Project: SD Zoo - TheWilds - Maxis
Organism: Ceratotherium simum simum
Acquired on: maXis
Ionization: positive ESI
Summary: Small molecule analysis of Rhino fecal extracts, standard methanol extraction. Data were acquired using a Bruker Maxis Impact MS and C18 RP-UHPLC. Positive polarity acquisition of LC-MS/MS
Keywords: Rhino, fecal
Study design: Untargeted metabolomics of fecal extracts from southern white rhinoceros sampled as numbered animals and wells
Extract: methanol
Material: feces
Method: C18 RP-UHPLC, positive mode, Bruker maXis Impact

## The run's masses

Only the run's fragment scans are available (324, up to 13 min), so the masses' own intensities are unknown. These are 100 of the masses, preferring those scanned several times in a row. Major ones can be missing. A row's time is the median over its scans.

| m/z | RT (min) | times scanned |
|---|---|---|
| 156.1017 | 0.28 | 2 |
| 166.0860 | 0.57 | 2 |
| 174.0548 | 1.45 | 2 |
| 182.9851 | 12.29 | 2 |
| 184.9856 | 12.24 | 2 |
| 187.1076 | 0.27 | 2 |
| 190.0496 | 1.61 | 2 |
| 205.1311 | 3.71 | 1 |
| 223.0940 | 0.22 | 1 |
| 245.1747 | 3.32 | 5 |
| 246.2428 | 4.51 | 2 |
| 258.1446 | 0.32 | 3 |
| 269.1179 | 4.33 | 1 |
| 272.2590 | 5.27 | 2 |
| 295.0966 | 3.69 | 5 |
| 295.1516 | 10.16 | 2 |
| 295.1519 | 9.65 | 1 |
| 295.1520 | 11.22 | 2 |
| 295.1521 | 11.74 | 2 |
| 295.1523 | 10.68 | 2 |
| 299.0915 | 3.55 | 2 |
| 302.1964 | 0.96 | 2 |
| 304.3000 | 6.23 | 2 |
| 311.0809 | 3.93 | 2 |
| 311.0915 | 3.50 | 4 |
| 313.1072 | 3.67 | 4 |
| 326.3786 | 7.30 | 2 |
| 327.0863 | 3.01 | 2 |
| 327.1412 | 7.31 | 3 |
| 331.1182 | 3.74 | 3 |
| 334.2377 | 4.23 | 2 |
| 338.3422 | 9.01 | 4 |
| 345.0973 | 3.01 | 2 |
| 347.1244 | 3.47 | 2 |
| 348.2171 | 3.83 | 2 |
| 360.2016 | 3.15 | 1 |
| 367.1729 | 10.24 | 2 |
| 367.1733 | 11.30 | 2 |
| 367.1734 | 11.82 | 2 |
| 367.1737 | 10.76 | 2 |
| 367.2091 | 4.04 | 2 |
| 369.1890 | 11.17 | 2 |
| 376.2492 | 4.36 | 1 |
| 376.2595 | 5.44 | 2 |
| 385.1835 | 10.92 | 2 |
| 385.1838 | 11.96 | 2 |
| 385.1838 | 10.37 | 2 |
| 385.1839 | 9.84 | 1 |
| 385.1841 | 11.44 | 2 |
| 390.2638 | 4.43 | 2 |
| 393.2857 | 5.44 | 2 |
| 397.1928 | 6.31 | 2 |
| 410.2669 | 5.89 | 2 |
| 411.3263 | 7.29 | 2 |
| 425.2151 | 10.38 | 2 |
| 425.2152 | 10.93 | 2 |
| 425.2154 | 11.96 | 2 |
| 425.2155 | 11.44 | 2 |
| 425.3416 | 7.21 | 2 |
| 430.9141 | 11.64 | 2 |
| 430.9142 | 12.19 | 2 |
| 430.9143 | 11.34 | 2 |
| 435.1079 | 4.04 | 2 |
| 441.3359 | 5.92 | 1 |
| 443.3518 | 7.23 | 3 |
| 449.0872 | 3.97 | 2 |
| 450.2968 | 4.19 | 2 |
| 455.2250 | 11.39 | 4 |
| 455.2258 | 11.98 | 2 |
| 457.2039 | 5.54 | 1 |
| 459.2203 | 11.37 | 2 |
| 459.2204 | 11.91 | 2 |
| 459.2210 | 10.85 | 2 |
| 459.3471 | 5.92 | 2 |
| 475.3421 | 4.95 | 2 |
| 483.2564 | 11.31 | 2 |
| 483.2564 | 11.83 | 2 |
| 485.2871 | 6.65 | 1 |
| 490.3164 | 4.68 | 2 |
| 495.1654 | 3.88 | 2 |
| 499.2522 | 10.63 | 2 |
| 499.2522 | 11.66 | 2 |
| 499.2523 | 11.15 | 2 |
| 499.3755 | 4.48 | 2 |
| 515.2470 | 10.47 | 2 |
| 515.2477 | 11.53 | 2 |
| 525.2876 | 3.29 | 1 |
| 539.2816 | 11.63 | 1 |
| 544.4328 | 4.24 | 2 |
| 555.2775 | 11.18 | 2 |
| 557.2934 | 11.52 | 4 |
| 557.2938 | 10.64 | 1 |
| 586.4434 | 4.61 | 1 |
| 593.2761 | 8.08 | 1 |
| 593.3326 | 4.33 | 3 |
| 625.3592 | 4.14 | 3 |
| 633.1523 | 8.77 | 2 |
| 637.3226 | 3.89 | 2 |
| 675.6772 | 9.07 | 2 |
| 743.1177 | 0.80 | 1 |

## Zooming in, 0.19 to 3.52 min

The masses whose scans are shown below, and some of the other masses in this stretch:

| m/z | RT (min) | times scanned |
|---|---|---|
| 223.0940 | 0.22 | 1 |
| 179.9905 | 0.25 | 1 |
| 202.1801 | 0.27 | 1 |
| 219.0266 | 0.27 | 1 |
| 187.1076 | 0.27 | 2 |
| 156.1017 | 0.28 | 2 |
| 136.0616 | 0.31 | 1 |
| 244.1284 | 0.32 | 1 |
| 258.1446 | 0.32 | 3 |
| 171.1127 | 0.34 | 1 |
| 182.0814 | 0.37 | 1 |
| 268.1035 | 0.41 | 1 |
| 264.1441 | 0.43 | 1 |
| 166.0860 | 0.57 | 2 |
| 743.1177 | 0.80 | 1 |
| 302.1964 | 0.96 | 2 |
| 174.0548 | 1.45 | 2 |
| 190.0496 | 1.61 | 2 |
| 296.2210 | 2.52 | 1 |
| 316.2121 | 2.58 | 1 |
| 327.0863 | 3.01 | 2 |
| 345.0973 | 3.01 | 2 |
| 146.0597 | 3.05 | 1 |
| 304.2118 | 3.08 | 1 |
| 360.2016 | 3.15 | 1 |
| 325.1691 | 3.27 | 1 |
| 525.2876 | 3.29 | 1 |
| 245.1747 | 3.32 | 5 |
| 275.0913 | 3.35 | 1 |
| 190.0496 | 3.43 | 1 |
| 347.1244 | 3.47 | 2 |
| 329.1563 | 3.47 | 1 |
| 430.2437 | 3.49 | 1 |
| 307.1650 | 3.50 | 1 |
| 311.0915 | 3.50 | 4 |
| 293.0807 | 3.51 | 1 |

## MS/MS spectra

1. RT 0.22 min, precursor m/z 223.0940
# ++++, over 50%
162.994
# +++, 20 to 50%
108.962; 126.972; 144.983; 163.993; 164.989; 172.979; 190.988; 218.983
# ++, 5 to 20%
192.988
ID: Ion formula probably C10H16NaO4+. This ion alone may not settle the call. Some main peaks are unassigned, so the spectrum may be mixed.

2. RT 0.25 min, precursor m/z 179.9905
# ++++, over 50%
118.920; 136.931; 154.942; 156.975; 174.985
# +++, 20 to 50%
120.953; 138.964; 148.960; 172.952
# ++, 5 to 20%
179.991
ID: Reads as inorganic or metal-containing ion. Estimated probability 0.80.

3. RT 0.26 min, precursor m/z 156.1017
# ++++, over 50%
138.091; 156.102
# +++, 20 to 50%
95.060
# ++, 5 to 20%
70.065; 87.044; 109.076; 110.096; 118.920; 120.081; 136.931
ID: Ion C8H14NO2+, likely [M+H]+ of C8H13NO2; structure open. Estimated probability 0.97.
Annotated peaks: m/z 70.065 C4H8N+ (loss of C4H6O2); m/z 87.044 C4H7O2+ (loss of C4H7N); m/z 110.096 C7H12N+ (loss of CH2O2); m/z 120.081 C8H10N+ (loss of 2 H2O); m/z 138.091 C8H12NO+ (loss of H2O); m/z 156.102 precursor
Chance of each structure for C8H13NO2 [M+H]+: 32% Laburninic acid, O=C(O)C1CCN2CCCC12; 68% something else

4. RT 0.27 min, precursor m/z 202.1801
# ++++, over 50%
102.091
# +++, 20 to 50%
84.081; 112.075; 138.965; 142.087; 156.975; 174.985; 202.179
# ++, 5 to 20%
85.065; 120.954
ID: Tentatively 4-Hydroxy-1-(2-hydroxyethyl)-2,2,6,6-tetramethylpiperidine, CC1(C)CC(O)CC(C)(C)N1CCO (C11H23NO2, [M+H]+). Some main peaks are unassigned, so the spectrum may be mixed.

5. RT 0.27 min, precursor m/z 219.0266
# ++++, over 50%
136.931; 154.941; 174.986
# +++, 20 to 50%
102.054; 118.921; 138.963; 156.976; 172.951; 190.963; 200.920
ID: Reads as inorganic or metal-containing ion. Estimated probability 0.80.

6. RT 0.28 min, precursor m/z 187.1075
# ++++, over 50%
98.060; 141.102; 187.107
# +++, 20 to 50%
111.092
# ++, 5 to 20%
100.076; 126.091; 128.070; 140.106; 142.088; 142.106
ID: Ion formula C8H15N2O3+; adduct and structure open. Estimated probability 0.98.
Annotated peaks: m/z 98.060 C5H8NO+ (loss of C3H7NO2); m/z 100.076 C5H10NO+ (loss of C3H5NO2); m/z 111.092 C6H11N2+ (loss of C2H4O3); m/z 126.091 C7H12NO+ (loss of CH3NO2); m/z 128.070 C6H10NO2+ (loss of C2H5NO); m/z 141.102 C7H13N2O+ (loss of CH2O2); m/z 142.088 C7H12NO2+ (loss of CH3NO); m/z 187.107 precursor

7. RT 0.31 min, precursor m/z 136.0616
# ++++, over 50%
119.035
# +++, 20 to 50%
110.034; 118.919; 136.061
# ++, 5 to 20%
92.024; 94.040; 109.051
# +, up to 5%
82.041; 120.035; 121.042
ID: [M+H]+ of C5H5N5. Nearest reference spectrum Adenine, n1cnc(N)c2nc[nH]c12; the fit is partial, so an isomer is as likely.
Annotated peaks: m/z 82.041 C3H4N3+ (loss of C2H2N2); m/z 92.024 C4H2N3+ (loss of CH4N2); m/z 94.040 C4H4N3+ (loss of CH2N2); m/z 109.051 C4H5N4+ (loss of HCN); m/z 119.035 C5H3N4+ (loss of NH3); m/z 136.061 precursor

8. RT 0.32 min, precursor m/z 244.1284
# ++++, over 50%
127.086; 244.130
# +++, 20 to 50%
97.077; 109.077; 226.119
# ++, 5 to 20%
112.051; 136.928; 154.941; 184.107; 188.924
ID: Formula C10H17N3O4 ([M+H]+), rings plus double bonds: 4. No structure assigned.
Annotated peaks: m/z 97.077 C5H9N2+; m/z 109.077 C6H9N2+; m/z 112.051 C4H6N3O+; m/z 127.086 C6H11N2O+; m/z 184.107 C8H14N3O2+ (loss of C2H4O2); m/z 226.119 C10H16N3O3+ (loss of H2O); m/z 244.130 precursor

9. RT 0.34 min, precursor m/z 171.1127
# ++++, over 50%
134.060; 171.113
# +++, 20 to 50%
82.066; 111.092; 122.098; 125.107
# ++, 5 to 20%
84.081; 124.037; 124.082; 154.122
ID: Ion C8H15N2O2+, likely [M+H]+ of C8H14N2O2; structure open. Estimated probability 0.76.
Annotated peaks: m/z 82.066 C5H8N+ (loss of C3H7NO2); m/z 84.081 C5H10N+ (loss of C3H5NO2); m/z 111.092 C6H11N2+ (loss of C2H4O2); m/z 125.107 C7H13N2+ (loss of CH2O2); m/z 171.113 precursor

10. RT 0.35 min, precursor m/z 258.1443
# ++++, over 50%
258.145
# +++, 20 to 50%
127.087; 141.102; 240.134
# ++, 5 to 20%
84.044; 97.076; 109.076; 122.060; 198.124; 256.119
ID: Ion formula probably C11H20N3O4+. A better scan would help confirm this. Estimated probability 0.71.
Annotated peaks: m/z 84.044 C4H6NO+; m/z 97.076 C5H9N2+; m/z 109.076 C6H9N2+; m/z 122.060 C7H8NO+; m/z 127.087 C6H11N2O+; m/z 141.102 C7H13N2O+; m/z 198.124 C9H16N3O2+ (loss of C2H4O2); m/z 240.134 C11H18N3O3+ (loss of H2O); m/z 258.145 precursor

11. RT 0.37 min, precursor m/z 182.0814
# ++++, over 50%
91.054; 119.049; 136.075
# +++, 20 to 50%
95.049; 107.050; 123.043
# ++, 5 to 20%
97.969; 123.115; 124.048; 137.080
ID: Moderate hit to Tyrosine, NC(Cc1ccc(O)cc1)C(=O)O; C9H11NO3 as [M+H]+. The formula is firmer than the structure. Class: Carboxylic acids and derivatives.
Annotated peaks: m/z 91.054 C7H7+ (loss of C2H5NO3); m/z 95.049 C6H7O+ (loss of C3H5NO2); m/z 107.050 C7H7O+ (loss of C2H5NO2); m/z 119.049 C8H7O+ (loss of CH5NO2); m/z 136.075 C8H10NO+ (loss of CH2O2)

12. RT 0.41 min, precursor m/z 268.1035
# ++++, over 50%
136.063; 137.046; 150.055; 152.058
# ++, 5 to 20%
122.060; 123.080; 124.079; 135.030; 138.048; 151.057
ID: Tentatively Adenosine, Nc1ncnc2c1ncn2C1OC(CO)C(O)C1O (C10H13N5O4, [M+H]+). Estimated probability 0.64. Likely class: Purine nucleosides.
Annotated peaks: m/z 122.060 C7H8NO+; m/z 135.030 C5H3N4O+; m/z 136.063 C5H6N5+; m/z 137.046 C5H5N4O+; m/z 150.055 C8H8NO2+; m/z 152.058 C5H6N5O+
Chance of each structure for C10H13N5O4 [M+H]+: 64% Adenosine, Nc1ncnc2c1ncn2C1OC(CO)C(O)C1O; 3% 2'-Deoxyguanosine, N=c1nc(O)c2ncn(C3CC(O)C(CO)O3)c2[nH]1; 33% something else

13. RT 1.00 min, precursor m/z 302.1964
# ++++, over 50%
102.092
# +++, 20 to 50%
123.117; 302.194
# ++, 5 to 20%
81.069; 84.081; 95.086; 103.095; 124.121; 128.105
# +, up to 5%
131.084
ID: Tentatively CC1(C)CC(OC(=O)CCC(=O)O)CC(C)(C)N1CCO (C15H27NO5, [M+H]+). Estimated probability 0.65.
Annotated peaks: m/z 81.069 C6H9+; m/z 84.081 C5H10N+; m/z 95.086 C7H11+; m/z 102.092 C5H12NO+; m/z 123.117 C9H15+; m/z 131.084 C10H11+; m/z 302.194 precursor
Chance of each structure for C15H27NO5 [M+H]+: 65% CC1(C)CC(OC(=O)CCC(=O)O)CC(C)(C)N1CCO; 5% CC1(C)CC(O)CC(C)(C)N1CCOC(=O)CCC(=O)O; 4% CCON1C(C)(C)CC(OC(=O)CCC(=O)O)CC1(C)C; 3% CC(O)N1C(C)(C)CC(OC(=O)CCC(=O)O)CC1(C)C; 23% something else

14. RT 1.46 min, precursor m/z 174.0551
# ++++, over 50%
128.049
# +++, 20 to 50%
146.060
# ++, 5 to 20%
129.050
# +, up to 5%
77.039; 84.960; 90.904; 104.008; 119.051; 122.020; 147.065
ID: Tentatively 2-quinolinecarboxylic acid, O=C(O)c1ccc2ccccc2n1 (C10H7NO2, [M+H]+). Estimated probability 0.64.
Annotated peaks: m/z 128.049 C9H6N+ (loss of CH2O2); m/z 146.060 C9H8NO+ (loss of CO)
Chance of each structure for C10H7NO2 [M+H]+: 64% 2-quinolinecarboxylic acid, O=C(O)c1ccc2ccccc2n1; 36% something else

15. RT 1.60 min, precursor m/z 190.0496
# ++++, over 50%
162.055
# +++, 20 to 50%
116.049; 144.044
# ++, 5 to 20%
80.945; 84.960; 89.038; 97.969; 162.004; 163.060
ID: Tentatively Kynurenic acid, O=C(O)c1cc(=O)c2ccccc2[nH]1 or a related isomer (C10H7NO3, [M+H]+). Estimated probability 0.53. Likely class: Quinolines and derivatives.
Annotated peaks: m/z 89.038 C7H5+; m/z 116.049 C8H6N+ (loss of C2H2O3); m/z 144.044 C9H6NO+ (loss of CH2O2); m/z 162.055 C9H8NO2+ (loss of CO)
Chance of each structure for C10H7NO3 [M+H]+: 45% Kynurenic acid, O=C(O)c1cc(=O)c2ccccc2[nH]1; 5% 8-hydroxy-2-quinolinecarboxylic acid, O=C(O)c1ccc2cccc(O)c2n1; 50% something else

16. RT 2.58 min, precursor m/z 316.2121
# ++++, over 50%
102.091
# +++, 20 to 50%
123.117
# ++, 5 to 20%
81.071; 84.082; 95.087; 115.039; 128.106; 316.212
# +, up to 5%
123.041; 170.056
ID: Ion C16H30NO5+, likely [M+H]+ of C16H29NO5; structure open. A better scan would help confirm this. Estimated probability 0.85.
Annotated peaks: m/z 81.071 C6H9+; m/z 84.082 C5H10N+; m/z 95.087 C7H11+; m/z 102.091 C5H12NO+; m/z 115.039 C5H7O3+; m/z 123.117 C9H15+; m/z 128.106 C7H14NO+; m/z 316.212 precursor
Chance of each structure for C16H29NO5 [M+H]+: 9% COC(=O)CCC(=O)OCCN1C(C)(C)CC(O)CC1(C)C; 3% CC1(C)CC(OC(=O)CCCC(=O)O)CC(C)(C)N1CCO (in silico); 88% something else

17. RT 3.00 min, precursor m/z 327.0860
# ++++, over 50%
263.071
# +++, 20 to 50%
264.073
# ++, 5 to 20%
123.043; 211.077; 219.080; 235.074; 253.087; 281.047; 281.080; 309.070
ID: Ion C18H15O6+, likely [M+H]+ of C18H14O6; structure open. Estimated probability 0.85.
Annotated peaks: m/z 211.077 C14H11O2+; m/z 219.080 C16H11O+; m/z 235.074 C16H11O2+ (loss of C2H4O4); m/z 253.087 C16H13O3+ (loss of C2H2O3); m/z 263.071 C17H11O3+ (loss of CH2O2 + H2O); m/z 281.047 C16H9O5+ (loss of C2H6O); m/z 281.080 C17H13O4+ (loss of CH2O2)

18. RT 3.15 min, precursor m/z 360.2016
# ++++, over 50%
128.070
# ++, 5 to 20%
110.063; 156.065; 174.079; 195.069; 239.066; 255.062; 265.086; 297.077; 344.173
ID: Ion C17H30NO7+, likely [M+H]+ of C17H29NO7; structure open. A better scan would help confirm this. Estimated probability 0.84.
Annotated peaks: m/z 128.070 C6H10NO2+; m/z 156.065 C7H10NO3+; m/z 344.173 C16H26NO7+ (loss of CH4)

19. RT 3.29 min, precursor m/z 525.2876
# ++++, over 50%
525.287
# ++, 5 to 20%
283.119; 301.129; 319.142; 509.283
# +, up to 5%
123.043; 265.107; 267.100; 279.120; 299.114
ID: Ion formula C22H46NaO12+; adduct and structure open. This ion alone may not settle the call.

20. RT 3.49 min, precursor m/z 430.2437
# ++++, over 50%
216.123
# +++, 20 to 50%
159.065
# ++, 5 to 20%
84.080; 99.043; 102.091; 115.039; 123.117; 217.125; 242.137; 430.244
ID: [M+H]+ of C21H35NO8, probably COC(=O)CCC(=O)OCCN1C(C)(C)CC(OC(=O)CCC(=O)OC)CC1(C)C. Estimated probability 0.78. Likely class: Carboxylic acids and derivatives.
Annotated peaks: m/z 84.080 C5H10N+ tetrahydropyridinium (piperidine type); m/z 99.043 C5H7O2+; m/z 102.091 C5H12NO+; m/z 115.039 C5H7O3+ from *C(=O)CCC(=O)OC; m/z 123.117 C9H15+; m/z 159.065 C7H11O4+ from *CCOC(=O)CCC(=O)OC; m/z 216.123 C10H18NO4+; m/z 242.137 C12H20NO4+; m/z 430.244 precursor
Chance of each structure for C21H35NO8 [M+H]+: 78% COC(=O)CCC(=O)OCCN1C(C)(C)CC(OC(=O)CCC(=O)OC)CC1(C)C; 22% something else

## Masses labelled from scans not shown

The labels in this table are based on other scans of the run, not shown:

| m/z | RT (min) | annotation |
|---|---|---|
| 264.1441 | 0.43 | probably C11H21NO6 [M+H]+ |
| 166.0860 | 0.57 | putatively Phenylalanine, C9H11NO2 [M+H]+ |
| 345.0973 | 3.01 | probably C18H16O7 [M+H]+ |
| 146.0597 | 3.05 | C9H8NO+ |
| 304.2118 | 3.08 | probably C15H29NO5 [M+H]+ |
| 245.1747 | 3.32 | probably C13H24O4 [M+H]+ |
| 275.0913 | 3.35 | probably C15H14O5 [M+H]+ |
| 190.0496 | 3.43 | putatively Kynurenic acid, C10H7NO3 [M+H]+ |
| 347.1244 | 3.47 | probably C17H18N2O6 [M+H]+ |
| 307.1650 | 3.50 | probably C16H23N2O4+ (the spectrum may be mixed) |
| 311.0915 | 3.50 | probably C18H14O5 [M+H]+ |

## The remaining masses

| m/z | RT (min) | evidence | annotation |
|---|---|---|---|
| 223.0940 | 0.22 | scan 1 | tentatively C10H16NaO4+ (the spectrum may be mixed) |
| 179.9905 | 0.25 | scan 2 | probably an inorganic or metal-containing ion |
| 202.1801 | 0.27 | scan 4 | tentatively 4-Hydroxy-1-(2-hydroxyethyl)-2,2,6,6-tetramethylpiperidine, C11H23NO2 [M+H]+ (the spectrum may be mixed), usually a lab contaminant |
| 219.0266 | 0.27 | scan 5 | probably an inorganic or metal-containing ion |
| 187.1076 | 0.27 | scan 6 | C8H15N2O3+ |
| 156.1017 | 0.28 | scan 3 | probably C8H13NO2 [M+H]+ |
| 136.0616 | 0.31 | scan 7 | tentatively Adenine or an isomer, C5H5N5 [M+H]+ |
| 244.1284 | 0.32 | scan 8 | probably C10H17N3O4 [M+H]+ |
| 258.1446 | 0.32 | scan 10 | tentatively C11H20N3O4+ |
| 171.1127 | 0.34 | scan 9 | probably C8H14N2O2 [M+H]+ |
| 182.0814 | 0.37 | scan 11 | tentatively Tyrosine or an isomer, C9H11NO3 [M+H]+ |
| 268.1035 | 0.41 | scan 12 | tentatively Adenosine, C10H13N5O4 [M+H]+ |
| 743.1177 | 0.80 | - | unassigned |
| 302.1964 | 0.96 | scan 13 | tentatively CC1(C)CC(OC(=O)CCC(=O)O)CC(C)(C)N1CCO, C15H27NO5 [M+H]+, usually a lab contaminant |
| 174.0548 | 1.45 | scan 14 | tentatively 2-quinolinecarboxylic acid, C10H7NO2 [M+H]+ |
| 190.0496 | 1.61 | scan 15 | tentatively Kynurenic acid or an isomer, C10H7NO3 [M+H]+ |
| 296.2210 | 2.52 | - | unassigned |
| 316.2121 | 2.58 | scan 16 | probably C16H29NO5 [M+H]+ |
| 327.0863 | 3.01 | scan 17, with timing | probably [M+H-H2O]+ of the molecule that gives 345.0973 (C18H16O7) |
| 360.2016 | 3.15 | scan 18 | probably C17H29NO7 [M+H]+ |
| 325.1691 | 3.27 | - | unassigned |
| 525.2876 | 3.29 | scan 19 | probably C22H46NaO12+ |
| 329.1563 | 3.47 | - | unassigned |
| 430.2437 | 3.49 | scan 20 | likely COC(=O)CCC(=O)OCCN1C(C)(C)CC(OC(=O)CCC(=O)OC)CC1(C)C, C21H35NO8 [M+H]+, usually a lab contaminant |
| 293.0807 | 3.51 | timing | probably [M+H-H2O]+ of the molecule that gives 311.0915 (C18H14O5) |

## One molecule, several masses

- At 3.01 min, 2 masses probably come from one molecule, C18H16O7: 345.0973 [M+H]+ and 327.0863 [M+H-H2O]+.
- At 3.50 min, 2 masses probably come from one molecule, C18H14O5: 311.0915 [M+H]+ and 293.0807 [M+H-H2O]+.